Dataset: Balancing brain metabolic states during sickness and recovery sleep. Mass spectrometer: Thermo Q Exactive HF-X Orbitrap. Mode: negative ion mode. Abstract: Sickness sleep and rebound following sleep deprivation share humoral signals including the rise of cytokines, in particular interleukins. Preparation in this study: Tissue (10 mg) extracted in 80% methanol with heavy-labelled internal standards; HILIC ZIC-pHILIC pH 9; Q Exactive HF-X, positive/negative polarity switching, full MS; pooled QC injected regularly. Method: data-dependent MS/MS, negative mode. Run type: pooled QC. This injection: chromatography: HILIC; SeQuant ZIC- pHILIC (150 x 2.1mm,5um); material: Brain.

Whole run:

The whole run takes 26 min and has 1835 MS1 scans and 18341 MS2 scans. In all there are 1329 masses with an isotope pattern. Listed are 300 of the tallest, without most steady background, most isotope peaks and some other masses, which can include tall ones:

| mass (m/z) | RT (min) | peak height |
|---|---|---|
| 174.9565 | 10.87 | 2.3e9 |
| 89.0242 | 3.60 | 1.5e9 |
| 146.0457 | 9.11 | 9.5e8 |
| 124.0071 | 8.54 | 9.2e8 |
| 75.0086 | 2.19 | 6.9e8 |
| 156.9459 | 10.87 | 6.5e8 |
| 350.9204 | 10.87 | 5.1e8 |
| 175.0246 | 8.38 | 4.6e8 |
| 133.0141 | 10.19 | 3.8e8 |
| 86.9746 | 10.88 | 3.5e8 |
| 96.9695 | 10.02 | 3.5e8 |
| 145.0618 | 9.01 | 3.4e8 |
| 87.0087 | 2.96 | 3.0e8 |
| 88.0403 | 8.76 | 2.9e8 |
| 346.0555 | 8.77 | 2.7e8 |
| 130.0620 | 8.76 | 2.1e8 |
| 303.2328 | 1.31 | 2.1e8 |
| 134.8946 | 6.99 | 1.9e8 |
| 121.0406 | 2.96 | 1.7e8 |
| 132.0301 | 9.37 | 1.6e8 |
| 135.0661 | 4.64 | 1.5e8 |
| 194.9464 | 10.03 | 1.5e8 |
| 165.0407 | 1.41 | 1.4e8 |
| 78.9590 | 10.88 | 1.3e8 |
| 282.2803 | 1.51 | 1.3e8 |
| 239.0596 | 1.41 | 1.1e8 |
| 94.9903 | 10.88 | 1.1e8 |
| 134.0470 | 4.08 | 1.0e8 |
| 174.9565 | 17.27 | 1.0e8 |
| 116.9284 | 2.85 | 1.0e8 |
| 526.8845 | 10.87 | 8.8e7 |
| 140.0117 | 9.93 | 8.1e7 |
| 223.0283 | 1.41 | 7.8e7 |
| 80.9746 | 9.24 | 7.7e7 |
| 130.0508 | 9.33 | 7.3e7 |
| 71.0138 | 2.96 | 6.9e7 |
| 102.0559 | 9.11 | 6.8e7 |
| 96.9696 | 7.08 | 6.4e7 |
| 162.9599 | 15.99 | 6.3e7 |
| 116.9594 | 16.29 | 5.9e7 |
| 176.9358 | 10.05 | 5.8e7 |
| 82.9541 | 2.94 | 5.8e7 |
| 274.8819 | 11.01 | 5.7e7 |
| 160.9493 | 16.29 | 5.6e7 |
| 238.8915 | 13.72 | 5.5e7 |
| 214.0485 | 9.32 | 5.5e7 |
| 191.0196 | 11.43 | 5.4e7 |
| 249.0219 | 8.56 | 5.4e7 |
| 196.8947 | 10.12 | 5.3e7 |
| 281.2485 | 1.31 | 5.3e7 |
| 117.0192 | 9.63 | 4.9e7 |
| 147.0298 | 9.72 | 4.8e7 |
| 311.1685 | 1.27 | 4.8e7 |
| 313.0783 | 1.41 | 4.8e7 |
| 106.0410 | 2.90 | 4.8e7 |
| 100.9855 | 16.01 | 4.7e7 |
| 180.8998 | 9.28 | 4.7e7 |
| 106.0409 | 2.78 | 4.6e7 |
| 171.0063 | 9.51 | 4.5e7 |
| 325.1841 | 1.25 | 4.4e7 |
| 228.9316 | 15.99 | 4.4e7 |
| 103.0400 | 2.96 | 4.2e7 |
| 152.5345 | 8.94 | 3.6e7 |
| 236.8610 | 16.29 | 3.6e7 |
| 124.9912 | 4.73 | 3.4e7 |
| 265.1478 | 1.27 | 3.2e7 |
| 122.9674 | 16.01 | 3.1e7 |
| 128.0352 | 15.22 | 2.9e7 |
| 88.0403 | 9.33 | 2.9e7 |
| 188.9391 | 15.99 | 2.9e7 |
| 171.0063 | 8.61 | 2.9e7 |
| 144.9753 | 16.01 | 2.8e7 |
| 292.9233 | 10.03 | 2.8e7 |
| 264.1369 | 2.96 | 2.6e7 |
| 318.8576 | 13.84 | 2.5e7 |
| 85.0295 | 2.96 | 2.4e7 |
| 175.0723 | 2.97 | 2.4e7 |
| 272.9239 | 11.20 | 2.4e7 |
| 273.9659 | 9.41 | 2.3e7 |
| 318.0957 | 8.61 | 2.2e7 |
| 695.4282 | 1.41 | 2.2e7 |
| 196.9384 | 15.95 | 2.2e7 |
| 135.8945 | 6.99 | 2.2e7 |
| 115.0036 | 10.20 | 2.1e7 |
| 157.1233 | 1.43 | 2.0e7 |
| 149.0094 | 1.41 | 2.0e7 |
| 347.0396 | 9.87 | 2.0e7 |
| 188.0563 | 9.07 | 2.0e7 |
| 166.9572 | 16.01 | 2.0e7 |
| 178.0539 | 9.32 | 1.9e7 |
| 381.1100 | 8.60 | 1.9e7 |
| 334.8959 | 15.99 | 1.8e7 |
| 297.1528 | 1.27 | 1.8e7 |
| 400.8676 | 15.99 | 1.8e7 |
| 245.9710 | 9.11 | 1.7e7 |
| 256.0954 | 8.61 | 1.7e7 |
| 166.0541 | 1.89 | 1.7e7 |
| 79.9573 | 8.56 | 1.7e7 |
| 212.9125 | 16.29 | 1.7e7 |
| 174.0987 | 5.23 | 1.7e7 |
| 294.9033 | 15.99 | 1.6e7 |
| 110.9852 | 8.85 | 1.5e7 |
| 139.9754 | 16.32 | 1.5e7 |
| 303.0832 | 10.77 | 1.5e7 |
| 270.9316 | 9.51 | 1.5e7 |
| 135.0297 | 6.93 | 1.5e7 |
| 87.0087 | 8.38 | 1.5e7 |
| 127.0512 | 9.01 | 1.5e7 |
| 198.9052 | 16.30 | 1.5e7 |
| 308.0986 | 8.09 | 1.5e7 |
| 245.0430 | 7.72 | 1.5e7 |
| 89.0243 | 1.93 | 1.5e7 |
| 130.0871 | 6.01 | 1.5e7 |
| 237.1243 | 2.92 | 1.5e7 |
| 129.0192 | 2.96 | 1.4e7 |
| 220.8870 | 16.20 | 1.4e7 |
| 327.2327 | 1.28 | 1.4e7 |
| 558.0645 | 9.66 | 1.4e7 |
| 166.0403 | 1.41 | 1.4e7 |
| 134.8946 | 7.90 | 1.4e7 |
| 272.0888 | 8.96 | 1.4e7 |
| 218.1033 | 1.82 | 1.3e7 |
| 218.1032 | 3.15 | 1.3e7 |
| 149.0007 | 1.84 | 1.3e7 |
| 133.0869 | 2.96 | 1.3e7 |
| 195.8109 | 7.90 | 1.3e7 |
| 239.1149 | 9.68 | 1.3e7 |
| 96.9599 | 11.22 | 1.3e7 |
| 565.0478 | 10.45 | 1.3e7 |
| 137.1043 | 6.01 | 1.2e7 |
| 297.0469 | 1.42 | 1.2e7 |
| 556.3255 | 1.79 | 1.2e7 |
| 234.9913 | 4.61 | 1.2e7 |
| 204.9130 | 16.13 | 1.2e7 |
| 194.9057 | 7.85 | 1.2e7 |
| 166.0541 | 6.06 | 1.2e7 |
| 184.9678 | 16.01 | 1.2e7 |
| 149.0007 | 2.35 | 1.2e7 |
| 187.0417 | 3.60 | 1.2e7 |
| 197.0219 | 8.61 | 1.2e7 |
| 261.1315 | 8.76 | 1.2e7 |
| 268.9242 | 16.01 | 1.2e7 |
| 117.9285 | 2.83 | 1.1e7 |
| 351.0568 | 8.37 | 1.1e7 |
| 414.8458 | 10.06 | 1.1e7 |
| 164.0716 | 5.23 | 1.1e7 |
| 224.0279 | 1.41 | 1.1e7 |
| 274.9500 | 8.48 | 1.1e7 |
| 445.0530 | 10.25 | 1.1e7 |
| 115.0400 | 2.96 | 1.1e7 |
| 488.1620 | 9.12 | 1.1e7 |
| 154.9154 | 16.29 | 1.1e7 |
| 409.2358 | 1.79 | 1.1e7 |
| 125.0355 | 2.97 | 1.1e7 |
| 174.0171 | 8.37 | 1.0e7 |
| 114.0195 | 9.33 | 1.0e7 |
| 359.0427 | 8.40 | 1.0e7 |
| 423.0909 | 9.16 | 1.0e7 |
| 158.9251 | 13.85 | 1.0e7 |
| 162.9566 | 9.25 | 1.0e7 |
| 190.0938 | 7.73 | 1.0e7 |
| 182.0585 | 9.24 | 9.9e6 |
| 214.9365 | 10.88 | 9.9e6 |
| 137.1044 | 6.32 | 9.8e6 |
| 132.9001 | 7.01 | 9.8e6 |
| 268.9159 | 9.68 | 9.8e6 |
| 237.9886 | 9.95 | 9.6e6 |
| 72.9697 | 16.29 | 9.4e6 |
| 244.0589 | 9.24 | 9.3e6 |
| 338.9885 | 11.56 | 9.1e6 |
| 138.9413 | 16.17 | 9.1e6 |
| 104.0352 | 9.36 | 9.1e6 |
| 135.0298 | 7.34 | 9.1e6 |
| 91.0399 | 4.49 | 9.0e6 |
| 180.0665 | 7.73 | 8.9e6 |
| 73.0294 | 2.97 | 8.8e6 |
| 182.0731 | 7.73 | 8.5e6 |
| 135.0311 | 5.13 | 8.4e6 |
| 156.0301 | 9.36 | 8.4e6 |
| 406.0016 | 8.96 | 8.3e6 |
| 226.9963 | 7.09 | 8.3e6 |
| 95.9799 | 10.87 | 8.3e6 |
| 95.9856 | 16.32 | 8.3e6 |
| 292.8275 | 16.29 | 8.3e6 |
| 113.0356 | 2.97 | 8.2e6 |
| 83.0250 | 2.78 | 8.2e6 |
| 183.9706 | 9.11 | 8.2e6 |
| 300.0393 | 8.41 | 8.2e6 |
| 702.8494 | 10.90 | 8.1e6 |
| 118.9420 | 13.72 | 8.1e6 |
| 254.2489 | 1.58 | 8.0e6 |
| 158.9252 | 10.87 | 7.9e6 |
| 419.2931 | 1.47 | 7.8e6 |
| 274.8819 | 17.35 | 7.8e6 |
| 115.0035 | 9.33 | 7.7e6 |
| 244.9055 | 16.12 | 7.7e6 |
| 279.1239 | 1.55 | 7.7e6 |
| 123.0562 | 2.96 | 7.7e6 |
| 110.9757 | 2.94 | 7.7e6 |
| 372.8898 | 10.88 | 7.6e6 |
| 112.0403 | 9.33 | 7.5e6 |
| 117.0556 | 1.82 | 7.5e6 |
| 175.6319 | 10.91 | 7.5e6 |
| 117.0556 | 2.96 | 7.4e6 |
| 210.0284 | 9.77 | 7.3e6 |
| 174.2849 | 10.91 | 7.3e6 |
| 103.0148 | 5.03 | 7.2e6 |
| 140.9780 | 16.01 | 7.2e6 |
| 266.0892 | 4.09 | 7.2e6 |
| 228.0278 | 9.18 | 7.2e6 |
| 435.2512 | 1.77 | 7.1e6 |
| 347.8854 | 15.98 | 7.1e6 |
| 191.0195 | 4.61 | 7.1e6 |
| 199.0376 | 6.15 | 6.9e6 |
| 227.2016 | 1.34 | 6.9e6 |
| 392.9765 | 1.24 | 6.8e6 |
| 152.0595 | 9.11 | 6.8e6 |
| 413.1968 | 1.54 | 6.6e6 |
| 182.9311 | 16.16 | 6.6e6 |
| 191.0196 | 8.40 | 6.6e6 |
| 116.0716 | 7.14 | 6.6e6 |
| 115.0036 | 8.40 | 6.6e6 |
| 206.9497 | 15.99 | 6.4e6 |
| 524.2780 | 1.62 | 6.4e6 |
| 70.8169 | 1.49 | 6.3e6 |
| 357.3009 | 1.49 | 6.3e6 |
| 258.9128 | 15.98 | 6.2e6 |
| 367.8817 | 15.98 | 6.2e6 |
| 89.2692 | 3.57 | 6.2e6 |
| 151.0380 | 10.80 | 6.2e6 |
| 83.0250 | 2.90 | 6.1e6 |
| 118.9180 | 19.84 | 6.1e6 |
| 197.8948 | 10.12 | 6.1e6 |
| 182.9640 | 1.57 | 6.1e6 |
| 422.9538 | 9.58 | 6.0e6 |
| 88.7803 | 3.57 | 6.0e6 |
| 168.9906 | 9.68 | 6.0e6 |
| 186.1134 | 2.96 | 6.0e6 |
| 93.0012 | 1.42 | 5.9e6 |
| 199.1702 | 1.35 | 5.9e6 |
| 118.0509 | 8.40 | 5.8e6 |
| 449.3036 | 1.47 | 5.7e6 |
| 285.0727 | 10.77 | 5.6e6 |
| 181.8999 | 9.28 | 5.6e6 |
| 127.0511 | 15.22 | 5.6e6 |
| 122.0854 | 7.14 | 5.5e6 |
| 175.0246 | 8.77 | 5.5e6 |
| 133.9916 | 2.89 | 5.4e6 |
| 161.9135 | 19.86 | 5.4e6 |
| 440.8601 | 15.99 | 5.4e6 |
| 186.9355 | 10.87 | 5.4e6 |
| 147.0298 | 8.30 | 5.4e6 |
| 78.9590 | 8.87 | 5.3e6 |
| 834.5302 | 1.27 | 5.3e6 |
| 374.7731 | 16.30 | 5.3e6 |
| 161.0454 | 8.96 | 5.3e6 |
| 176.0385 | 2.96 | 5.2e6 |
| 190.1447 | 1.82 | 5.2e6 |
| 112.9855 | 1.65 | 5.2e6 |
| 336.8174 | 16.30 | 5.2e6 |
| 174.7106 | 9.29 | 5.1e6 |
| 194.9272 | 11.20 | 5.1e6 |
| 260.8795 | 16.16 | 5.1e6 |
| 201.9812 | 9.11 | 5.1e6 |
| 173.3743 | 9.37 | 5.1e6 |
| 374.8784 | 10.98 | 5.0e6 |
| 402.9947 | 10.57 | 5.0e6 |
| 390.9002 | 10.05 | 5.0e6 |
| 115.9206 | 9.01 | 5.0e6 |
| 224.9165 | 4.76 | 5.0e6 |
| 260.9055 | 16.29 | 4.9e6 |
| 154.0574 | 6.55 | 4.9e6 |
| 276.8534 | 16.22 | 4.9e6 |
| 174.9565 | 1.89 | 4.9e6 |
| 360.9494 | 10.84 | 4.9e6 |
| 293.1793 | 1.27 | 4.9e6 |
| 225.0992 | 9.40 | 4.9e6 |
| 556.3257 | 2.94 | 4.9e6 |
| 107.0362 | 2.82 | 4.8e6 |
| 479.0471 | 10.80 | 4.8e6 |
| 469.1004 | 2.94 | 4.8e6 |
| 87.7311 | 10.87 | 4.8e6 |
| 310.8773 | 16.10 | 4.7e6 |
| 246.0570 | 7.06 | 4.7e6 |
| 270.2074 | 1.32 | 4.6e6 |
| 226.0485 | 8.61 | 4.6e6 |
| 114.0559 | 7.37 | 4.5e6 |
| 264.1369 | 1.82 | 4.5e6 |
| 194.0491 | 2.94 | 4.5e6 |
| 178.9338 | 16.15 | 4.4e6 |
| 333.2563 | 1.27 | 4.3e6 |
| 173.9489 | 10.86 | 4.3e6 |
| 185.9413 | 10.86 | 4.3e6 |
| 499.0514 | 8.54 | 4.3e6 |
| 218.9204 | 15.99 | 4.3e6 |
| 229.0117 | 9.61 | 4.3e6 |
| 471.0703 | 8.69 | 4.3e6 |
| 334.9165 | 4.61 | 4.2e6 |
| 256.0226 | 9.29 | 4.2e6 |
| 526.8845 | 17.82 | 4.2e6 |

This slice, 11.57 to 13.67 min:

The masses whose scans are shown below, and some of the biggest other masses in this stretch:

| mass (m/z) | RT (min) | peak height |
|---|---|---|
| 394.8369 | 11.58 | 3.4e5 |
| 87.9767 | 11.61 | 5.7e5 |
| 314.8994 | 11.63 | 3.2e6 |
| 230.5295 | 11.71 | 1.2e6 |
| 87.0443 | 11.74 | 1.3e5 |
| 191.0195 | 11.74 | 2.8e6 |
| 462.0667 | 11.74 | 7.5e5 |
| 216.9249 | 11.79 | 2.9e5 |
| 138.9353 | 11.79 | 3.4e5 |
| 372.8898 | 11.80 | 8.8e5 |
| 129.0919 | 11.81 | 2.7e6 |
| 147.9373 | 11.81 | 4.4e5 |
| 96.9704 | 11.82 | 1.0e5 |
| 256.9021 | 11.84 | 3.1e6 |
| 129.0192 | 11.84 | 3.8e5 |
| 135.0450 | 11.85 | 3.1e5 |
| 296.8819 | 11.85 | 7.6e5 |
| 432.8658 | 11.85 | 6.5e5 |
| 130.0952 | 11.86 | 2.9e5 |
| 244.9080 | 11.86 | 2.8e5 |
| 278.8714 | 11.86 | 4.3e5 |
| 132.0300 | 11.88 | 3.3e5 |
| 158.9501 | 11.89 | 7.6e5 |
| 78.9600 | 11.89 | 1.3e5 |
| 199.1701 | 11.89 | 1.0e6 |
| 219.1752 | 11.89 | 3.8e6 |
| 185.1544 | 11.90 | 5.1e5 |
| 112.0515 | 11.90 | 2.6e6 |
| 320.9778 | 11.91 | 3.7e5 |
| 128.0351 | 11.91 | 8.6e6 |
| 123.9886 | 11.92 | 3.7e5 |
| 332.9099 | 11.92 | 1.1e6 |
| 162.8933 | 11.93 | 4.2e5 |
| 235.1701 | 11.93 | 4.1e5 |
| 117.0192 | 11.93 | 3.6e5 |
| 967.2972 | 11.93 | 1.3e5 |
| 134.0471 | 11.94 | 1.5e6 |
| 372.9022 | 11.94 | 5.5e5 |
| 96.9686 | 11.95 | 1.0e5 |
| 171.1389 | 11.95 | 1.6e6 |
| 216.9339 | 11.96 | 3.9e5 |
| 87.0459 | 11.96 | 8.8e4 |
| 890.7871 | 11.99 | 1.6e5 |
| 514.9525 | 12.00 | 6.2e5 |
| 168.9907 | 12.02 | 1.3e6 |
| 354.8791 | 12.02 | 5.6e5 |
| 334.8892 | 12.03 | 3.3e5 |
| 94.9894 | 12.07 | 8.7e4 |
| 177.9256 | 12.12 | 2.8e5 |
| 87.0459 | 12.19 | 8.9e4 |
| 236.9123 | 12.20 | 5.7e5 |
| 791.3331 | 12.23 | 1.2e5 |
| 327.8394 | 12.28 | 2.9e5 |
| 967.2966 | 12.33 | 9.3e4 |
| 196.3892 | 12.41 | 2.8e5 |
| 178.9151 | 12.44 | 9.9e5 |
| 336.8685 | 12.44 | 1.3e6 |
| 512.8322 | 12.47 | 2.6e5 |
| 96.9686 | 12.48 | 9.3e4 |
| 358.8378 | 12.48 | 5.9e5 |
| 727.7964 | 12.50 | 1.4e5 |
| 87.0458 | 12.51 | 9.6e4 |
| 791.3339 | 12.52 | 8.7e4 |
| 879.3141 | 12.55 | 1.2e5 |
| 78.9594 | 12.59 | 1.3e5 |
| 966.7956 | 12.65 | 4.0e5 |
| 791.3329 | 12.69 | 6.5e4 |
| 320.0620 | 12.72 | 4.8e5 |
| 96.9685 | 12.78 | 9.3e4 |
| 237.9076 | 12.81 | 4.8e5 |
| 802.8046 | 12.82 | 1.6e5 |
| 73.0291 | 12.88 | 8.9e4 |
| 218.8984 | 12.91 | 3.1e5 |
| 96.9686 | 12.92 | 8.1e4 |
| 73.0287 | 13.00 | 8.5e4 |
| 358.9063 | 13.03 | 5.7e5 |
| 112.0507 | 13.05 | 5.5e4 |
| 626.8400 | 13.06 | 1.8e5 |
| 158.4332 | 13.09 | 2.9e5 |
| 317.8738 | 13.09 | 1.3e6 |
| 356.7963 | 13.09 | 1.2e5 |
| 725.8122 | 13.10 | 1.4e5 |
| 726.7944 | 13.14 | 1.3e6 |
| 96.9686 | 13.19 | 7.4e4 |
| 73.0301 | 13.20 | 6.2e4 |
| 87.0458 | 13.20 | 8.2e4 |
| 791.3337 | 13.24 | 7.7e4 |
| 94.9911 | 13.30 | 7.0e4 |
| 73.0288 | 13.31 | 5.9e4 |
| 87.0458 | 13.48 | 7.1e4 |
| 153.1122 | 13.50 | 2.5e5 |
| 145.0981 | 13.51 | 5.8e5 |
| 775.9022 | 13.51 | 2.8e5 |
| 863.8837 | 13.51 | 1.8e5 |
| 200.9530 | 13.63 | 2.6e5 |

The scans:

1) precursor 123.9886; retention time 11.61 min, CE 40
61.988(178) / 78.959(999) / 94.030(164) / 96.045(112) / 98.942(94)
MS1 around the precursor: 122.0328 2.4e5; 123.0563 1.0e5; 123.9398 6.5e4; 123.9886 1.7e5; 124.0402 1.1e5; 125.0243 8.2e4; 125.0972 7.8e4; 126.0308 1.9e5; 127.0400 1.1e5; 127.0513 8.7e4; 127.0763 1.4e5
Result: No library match. Formula: undetermined. The spectrum may be mixed.

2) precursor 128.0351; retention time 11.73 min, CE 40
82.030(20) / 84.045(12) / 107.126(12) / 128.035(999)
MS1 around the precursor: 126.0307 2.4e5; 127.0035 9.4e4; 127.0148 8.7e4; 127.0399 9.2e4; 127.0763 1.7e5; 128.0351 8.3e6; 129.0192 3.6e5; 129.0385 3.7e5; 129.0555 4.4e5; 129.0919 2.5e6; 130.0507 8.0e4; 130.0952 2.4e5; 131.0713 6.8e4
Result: Composition C5H6NO3-; not identified further.
Peak formulas, by exact mass:
- 128.035: precursor
- 84.045: C4H6NO- (CO2 lost)
- 82.030: C4H4NO- (CH2O2 lost)

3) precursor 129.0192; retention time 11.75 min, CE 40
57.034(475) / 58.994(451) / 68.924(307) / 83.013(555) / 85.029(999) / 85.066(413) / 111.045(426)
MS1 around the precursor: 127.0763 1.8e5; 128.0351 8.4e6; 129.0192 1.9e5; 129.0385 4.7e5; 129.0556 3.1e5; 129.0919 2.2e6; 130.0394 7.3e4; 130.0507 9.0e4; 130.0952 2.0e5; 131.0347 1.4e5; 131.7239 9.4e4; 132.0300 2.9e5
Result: Composition C5H5O4-; not identified further.
Peak formulas, by exact mass:
- 85.029: C4H5O2- (CO2 lost)
- 83.013: C4H3O2- (CH2O2 lost)
- 57.034: C3H5O- (C2O3 lost)

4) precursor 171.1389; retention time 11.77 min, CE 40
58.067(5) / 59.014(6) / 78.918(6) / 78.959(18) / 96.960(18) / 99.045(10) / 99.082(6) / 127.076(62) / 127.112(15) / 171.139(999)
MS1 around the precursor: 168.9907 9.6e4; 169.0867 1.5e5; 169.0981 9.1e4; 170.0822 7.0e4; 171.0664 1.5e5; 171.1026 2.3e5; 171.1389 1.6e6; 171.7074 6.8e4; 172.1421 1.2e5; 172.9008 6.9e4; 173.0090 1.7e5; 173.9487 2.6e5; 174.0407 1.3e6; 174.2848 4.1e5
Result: Likely formula C10H20O2 ([M-H]-, ion C10H19O2-).
Peak formulas, by exact mass:
- 171.139: precursor
- 127.112: C8H15O- (C2H4O lost)
- 127.076: C7H11O2- (C3H8 lost)
- 99.082: C6H11O- (C4H8O lost)
- 99.045: C5H7O2- (C5H12 lost)
- 59.014: C2H3O2-

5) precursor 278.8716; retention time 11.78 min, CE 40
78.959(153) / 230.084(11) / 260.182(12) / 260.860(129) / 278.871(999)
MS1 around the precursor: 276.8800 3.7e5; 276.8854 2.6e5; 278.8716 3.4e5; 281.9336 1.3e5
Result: Likely inorganic or metal-containing ion.

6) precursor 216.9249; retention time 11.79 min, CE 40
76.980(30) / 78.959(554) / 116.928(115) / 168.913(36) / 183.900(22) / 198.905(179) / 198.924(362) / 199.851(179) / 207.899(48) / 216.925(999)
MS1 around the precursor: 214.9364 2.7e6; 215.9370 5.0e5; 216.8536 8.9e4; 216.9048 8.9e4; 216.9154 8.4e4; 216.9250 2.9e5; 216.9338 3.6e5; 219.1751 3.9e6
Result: Likely inorganic or metal-containing ion. The spectrum may be mixed.

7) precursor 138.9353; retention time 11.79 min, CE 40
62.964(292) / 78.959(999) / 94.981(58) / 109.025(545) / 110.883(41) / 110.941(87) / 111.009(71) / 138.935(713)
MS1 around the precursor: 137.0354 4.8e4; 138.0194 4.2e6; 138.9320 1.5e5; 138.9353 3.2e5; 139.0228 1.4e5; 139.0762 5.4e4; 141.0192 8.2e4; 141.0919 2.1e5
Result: Likely inorganic or metal-containing ion. This scan alone may not settle the call. The spectrum may be mixed.

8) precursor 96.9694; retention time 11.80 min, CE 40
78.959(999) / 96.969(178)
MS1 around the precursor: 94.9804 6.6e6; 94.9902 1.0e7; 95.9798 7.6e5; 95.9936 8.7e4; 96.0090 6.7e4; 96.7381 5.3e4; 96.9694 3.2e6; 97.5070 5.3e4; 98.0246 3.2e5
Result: Composition H2O4P-; not identified further. Possibly formed in the source.
Peak formulas, by exact mass:
- 96.969: precursor
- 78.959: O3P- (H2O lost)

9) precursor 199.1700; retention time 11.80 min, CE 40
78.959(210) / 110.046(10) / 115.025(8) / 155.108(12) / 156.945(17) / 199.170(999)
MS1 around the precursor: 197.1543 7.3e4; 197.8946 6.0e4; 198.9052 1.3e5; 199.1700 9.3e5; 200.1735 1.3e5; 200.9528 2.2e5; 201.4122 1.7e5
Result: Composition C12H23O2-; not identified further.

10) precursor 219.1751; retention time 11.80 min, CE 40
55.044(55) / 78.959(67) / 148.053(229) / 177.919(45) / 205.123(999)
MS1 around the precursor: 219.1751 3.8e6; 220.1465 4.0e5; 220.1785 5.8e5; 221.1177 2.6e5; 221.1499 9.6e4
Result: Best ion formula, uncertain: C15H23O-. Much of the strong signal is not assigned to this ion.

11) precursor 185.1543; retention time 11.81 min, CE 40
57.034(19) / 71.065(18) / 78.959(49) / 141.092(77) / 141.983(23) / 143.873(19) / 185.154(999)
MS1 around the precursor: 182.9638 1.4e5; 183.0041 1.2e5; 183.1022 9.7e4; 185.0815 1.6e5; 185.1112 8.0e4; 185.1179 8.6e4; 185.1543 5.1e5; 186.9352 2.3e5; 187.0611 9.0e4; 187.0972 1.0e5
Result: Best ion formula, uncertain: C11H21O2-.

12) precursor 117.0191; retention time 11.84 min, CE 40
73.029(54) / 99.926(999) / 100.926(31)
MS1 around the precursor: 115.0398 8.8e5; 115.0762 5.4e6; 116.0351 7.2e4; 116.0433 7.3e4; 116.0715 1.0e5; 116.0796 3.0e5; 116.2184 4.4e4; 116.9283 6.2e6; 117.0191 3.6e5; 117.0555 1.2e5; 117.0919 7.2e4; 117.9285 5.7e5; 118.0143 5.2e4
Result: Composition C4H5O4-; not identified further. The spectrum may be mixed.

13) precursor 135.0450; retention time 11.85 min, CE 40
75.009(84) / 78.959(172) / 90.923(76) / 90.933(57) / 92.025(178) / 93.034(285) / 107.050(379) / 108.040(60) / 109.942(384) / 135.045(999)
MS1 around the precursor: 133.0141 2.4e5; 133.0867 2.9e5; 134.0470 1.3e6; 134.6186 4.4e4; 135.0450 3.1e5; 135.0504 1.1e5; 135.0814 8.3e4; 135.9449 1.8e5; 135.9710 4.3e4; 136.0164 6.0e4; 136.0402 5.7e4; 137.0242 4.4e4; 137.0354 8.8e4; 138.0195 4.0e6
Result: Likely formula C8H8O2 ([M-H]-, ion C8H7O2-).

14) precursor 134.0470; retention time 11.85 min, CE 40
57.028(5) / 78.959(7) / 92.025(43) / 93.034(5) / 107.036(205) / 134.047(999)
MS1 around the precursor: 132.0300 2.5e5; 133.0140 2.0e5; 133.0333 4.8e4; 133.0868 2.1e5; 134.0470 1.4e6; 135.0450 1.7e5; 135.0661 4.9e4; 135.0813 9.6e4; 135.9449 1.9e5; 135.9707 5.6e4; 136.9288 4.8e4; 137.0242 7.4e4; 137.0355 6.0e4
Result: Composition C5H4N5-; not identified further.
Peak formulas, by exact mass:
- 134.047: precursor
- 107.036: C4H3N4- (HCN lost)
- 92.025: C4H2N3- (CH2N2 lost)

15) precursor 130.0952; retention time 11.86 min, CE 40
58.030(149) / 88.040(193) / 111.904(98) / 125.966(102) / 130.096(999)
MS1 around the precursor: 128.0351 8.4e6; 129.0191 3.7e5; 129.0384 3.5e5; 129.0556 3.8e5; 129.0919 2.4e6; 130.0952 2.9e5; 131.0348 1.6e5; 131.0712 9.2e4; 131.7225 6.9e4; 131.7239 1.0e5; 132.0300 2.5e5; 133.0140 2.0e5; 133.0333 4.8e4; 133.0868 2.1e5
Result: Best ion formula, uncertain: C7H13O2-. The selected precursor is its M+1 isotope peak.

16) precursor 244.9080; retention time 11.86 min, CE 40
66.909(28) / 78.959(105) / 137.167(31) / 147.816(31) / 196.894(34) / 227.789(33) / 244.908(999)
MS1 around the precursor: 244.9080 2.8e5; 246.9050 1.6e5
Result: Best ion formula, uncertain: C8Cl3N2O-.

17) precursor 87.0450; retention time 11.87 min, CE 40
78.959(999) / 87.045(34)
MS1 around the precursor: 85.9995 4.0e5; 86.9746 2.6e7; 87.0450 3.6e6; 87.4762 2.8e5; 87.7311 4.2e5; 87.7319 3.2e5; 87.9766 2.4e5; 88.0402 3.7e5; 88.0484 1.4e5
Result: Best ion formula, uncertain: C4H7O2-. Much of the strong signal is not assigned to this ion. The spectrum may be mixed.

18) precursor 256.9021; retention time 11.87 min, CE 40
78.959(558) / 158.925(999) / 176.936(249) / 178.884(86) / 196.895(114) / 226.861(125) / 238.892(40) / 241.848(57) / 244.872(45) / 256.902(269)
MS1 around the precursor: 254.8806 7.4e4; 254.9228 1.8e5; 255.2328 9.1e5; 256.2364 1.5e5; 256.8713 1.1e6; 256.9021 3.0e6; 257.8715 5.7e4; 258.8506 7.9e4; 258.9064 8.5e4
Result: Likely inorganic or metal-containing ion.

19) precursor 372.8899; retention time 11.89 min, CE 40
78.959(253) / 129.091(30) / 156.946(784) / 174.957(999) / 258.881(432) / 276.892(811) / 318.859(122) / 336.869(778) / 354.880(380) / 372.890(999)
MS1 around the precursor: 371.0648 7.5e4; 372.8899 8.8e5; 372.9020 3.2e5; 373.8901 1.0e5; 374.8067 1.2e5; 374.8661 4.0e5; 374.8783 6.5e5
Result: Likely inorganic or metal-containing ion.

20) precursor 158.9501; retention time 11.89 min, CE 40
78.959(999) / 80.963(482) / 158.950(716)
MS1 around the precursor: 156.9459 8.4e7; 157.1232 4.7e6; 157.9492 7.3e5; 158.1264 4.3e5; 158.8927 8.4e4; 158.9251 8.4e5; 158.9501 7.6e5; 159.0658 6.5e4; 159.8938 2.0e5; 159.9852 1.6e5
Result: Likely inorganic or metal-containing ion. The spectrum may be mixed.

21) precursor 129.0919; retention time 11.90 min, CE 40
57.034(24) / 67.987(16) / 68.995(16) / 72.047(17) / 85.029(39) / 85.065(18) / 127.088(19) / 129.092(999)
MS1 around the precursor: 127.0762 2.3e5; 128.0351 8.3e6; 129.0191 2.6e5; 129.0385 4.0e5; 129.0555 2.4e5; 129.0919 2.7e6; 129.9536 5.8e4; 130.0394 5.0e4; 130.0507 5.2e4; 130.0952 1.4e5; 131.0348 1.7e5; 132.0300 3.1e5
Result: Likely formula C7H14O2 ([M-H]-, ion C7H13O2-). Likely class: Fatty Acyls.
Peak formulas, by exact mass:
- 85.065: C5H9O- (C2H4O lost)
- 85.029: C4H5O2- (C3H8 lost)
- 57.034: C3H5O- (C4H8O lost)

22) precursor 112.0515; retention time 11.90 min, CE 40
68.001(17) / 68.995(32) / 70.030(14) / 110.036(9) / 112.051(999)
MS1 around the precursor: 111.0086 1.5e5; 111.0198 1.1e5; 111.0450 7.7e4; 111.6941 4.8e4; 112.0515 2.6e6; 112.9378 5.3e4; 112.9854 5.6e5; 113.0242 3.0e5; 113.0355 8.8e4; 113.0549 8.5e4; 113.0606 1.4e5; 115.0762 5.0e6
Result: Composition C4H6N3O-; not identified further.

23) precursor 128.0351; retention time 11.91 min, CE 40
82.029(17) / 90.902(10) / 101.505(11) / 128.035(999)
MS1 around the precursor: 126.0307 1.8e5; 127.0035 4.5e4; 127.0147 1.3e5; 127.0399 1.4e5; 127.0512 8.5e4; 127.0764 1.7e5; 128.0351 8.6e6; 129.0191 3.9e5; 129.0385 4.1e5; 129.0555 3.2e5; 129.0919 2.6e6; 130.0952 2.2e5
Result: Composition C5H6NO3-; not identified further. This scan alone may not settle the call.

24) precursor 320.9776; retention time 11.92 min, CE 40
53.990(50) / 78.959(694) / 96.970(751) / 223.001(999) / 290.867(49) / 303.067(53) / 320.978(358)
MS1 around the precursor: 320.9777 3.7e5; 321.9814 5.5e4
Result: Best ion formula, uncertain: C6H11O11P2-.
Peak formulas, by exact mass:
- 320.978: precursor
- 223.001: C6H8O7P- (H3PO4 lost)
- 96.970: H2O4P-
- 78.959: O3P-

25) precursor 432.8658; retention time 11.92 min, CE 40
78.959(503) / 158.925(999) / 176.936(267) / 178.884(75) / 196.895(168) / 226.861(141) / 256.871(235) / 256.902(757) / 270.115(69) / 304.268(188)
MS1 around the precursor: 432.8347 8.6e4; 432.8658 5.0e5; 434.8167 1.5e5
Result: Likely inorganic or metal-containing ion.

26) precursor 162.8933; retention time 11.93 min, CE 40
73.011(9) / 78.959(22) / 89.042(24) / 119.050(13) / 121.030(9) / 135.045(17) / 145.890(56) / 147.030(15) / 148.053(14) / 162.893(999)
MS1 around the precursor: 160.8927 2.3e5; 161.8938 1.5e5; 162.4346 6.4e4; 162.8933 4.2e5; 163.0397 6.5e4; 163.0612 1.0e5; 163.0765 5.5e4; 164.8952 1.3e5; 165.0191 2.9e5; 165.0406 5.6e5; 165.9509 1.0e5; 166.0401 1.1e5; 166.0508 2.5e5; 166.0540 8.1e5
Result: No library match. Formula: undetermined.

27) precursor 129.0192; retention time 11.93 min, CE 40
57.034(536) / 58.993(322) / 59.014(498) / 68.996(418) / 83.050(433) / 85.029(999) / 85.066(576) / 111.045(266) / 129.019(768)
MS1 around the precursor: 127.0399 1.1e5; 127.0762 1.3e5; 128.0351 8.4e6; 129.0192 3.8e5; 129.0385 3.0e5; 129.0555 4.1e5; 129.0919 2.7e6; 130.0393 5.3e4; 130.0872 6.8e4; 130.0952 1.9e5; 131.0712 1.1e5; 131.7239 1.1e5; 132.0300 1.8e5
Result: Composition C5H5O4-; not identified further.
Peak formulas, by exact mass:
- 129.019: precursor
- 85.029: C4H5O2- (CO2 lost)
- 59.014: C2H3O2- (C3H2O2 lost)
- 57.034: C3H5O- (C2O3 lost)

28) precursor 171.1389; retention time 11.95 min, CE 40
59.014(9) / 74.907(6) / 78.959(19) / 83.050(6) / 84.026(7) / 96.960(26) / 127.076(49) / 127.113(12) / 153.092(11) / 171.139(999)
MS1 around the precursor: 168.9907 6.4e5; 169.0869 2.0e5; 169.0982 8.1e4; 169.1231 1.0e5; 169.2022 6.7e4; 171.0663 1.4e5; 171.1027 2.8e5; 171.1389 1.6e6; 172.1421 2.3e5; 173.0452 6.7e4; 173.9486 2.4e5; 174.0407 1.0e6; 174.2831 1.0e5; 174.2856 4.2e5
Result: Likely formula C10H20O2 ([M-H]-, ion C10H19O2-).
Peak formulas, by exact mass:
- 171.139: precursor
- 127.113: C8H15O- (C2H4O lost)
- 127.076: C7H11O2- (C3H8 lost)
- 83.050: C5H7O- (C5H12O lost)
- 59.014: C2H3O2-

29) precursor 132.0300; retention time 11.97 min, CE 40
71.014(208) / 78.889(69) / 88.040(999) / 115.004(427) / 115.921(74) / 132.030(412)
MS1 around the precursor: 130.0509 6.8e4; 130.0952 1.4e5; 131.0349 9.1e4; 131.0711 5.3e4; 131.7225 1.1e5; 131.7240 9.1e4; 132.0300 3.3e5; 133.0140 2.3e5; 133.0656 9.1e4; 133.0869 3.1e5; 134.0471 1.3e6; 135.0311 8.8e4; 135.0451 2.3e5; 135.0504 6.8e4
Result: Composition C4H6NO4-; not identified further. Likely class: Carboxylic acids and derivatives.
Peak formulas, by exact mass:
- 132.030: precursor
- 115.004: C4H3O4- (NH3 lost)
- 88.040: C3H6NO2- (CO2 lost)
- 71.014: C3H3O2- (CH3NO2 lost)

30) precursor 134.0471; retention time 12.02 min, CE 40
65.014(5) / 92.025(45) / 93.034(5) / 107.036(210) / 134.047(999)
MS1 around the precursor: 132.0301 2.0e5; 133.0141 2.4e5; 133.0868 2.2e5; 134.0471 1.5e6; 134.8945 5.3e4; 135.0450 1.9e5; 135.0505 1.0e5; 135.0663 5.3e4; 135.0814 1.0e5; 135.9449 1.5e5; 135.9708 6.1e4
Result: Composition C5H4N5-; not identified further.
Peak formulas, by exact mass:
- 134.047: precursor
- 107.036: C4H3N4- (HCN lost)
- 92.025: C4H2N3- (CH2N2 lost)

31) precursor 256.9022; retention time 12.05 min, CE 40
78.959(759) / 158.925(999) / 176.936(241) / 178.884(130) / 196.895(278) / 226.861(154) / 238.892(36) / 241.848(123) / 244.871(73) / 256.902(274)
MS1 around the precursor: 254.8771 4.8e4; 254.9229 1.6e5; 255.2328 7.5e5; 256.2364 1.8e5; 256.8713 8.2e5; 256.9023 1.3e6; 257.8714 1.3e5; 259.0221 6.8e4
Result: Likely inorganic or metal-containing ion.

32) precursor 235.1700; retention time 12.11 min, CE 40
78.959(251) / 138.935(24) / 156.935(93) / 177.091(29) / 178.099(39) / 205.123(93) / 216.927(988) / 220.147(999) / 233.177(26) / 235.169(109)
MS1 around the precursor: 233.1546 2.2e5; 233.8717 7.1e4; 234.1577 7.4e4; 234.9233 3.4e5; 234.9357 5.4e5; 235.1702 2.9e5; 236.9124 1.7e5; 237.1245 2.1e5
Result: Likely formula C15H24O2 ([M-H]-, ion C15H23O2-). The spectrum may be mixed.

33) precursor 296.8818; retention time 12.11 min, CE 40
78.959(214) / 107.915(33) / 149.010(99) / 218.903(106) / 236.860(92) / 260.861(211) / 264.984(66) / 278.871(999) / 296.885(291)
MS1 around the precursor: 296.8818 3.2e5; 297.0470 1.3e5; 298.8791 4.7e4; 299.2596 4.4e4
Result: Likely inorganic or metal-containing ion.

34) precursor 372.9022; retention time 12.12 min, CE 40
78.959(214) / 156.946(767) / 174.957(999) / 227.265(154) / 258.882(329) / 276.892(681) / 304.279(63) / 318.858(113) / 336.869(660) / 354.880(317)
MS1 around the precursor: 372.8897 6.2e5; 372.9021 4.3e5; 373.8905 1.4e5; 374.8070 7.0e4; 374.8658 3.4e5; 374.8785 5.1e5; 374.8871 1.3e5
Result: Likely inorganic or metal-containing ion. The spectrum may be mixed.

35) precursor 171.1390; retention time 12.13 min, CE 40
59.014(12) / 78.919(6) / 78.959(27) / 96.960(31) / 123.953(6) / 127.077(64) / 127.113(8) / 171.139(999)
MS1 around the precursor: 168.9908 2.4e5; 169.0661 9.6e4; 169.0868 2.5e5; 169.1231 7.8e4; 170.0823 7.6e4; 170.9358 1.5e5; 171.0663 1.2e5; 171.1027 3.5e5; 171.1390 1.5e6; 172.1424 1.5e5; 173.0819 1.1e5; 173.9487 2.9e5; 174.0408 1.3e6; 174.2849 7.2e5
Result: Likely formula C10H20O2 ([M-H]-, ion C10H19O2-).
Peak formulas, by exact mass:
- 171.139: precursor
- 127.113: C8H15O- (C2H4O lost)
- 127.077: C7H11O2- (C3H8 lost)
- 59.014: C2H3O2-

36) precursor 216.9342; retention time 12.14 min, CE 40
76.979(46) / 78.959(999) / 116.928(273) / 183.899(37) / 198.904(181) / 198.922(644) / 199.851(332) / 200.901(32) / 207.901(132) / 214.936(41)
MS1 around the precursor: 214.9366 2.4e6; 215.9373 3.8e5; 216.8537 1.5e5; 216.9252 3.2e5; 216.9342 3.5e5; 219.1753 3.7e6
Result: Likely inorganic or metal-containing ion. The spectrum may be mixed.

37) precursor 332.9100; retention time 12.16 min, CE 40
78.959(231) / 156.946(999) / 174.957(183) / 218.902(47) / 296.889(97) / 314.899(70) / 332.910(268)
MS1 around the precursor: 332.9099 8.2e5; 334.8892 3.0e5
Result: Likely inorganic or metal-containing ion.

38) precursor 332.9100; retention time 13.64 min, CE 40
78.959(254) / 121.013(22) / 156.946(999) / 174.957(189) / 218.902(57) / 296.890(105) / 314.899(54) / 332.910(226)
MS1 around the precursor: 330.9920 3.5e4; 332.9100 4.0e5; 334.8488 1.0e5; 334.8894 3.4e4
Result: Likely inorganic or metal-containing ion.

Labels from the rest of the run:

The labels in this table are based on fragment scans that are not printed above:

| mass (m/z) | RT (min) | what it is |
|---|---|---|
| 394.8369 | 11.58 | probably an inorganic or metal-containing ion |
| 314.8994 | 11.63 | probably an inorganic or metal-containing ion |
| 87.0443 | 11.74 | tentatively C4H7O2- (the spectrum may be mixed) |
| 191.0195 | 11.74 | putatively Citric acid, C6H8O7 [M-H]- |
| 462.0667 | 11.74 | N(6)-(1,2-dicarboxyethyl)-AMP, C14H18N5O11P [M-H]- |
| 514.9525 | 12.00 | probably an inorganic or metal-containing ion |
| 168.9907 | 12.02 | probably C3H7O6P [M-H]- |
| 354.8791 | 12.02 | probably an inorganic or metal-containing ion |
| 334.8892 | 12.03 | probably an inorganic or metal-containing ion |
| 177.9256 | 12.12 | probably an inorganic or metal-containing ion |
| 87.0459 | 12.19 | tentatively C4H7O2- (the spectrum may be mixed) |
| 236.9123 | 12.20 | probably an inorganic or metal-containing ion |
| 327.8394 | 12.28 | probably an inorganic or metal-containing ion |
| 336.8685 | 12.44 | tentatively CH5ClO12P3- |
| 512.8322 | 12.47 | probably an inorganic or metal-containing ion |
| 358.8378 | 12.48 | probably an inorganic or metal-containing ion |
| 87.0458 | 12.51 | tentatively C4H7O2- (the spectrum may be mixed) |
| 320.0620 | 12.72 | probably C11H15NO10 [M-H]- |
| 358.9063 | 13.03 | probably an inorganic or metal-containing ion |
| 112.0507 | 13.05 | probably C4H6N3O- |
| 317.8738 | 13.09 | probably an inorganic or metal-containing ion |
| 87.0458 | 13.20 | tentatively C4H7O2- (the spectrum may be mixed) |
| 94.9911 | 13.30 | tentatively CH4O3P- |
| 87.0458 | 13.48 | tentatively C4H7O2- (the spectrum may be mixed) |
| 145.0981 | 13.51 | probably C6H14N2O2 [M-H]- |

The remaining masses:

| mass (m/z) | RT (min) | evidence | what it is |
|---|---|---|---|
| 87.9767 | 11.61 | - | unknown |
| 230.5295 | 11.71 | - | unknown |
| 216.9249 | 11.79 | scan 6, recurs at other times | probably an inorganic or metal-containing ion (perhaps background, or a peak's tail) |
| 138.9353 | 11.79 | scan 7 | probably an inorganic or metal-containing ion |
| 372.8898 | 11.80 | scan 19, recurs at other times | probably an inorganic or metal-containing ion (perhaps background, or a peak's tail) |
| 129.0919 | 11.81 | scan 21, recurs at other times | probably C7H14O2 [M-H]- (perhaps background, or a peak's tail) |
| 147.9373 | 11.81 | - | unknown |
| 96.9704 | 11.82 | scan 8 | probably H2O4P- |
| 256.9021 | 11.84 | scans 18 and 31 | probably an inorganic or metal-containing ion |
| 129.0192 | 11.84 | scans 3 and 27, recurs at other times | C5H5O4- (perhaps background, or a peak's tail) |
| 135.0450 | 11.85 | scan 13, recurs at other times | probably C8H8O2 [M-H]- (perhaps background, or a peak's tail) |
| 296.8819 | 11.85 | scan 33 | probably an inorganic or metal-containing ion |
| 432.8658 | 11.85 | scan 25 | probably an inorganic or metal-containing ion |
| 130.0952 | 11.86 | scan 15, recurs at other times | perhaps an isotope peak of C7H13O2- (perhaps background, or a peak's tail) |
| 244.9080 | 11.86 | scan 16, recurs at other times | tentatively C8Cl3N2O- (perhaps background, or a peak's tail) |
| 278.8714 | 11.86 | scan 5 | probably an inorganic or metal-containing ion |
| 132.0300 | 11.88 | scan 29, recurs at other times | C4H6NO4- (perhaps background, or a peak's tail) |
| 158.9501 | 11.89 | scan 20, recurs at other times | probably an inorganic or metal-containing ion (perhaps background, or a peak's tail) |
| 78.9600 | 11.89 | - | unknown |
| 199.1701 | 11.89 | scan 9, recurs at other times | probably C12H23O2- (perhaps background, or a peak's tail) |
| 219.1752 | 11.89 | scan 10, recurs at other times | tentatively C15H23O- (the spectrum may be mixed) (perhaps background, or a peak's tail) |
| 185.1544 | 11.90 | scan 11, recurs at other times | tentatively C11H21O2- (perhaps background, or a peak's tail) |
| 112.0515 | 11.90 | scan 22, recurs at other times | probably C4H6N3O- (perhaps background, or a peak's tail) |
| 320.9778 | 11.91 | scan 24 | tentatively C6H11O11P2- |
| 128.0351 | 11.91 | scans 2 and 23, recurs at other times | C5H6NO3- (perhaps background, or a peak's tail) |
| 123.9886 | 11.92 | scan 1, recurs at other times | unknown (perhaps background, or a peak's tail) |
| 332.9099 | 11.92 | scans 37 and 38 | probably an inorganic or metal-containing ion |
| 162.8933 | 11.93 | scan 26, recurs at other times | unknown (perhaps background, or a peak's tail) |
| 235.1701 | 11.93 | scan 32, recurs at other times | probably C15H24O2 [M-H]- (the spectrum may be mixed) (perhaps background, or a peak's tail) |
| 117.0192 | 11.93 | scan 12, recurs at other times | probably C4H5O4- (the spectrum may be mixed) (perhaps background, or a peak's tail) |
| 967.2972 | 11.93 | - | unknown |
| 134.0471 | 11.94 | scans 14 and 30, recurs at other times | C5H4N5- (perhaps background, or a peak's tail) |
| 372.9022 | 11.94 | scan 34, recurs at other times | probably an inorganic or metal-containing ion (perhaps background, or a peak's tail) |
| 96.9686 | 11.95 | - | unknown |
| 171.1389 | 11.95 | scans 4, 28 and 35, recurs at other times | probably C10H20O2 [M-H]- (perhaps background, or a peak's tail) |
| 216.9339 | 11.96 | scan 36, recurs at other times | probably an inorganic or metal-containing ion (perhaps background, or a peak's tail) |
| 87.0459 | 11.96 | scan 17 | tentatively C4H7O2- (the spectrum may be mixed) |
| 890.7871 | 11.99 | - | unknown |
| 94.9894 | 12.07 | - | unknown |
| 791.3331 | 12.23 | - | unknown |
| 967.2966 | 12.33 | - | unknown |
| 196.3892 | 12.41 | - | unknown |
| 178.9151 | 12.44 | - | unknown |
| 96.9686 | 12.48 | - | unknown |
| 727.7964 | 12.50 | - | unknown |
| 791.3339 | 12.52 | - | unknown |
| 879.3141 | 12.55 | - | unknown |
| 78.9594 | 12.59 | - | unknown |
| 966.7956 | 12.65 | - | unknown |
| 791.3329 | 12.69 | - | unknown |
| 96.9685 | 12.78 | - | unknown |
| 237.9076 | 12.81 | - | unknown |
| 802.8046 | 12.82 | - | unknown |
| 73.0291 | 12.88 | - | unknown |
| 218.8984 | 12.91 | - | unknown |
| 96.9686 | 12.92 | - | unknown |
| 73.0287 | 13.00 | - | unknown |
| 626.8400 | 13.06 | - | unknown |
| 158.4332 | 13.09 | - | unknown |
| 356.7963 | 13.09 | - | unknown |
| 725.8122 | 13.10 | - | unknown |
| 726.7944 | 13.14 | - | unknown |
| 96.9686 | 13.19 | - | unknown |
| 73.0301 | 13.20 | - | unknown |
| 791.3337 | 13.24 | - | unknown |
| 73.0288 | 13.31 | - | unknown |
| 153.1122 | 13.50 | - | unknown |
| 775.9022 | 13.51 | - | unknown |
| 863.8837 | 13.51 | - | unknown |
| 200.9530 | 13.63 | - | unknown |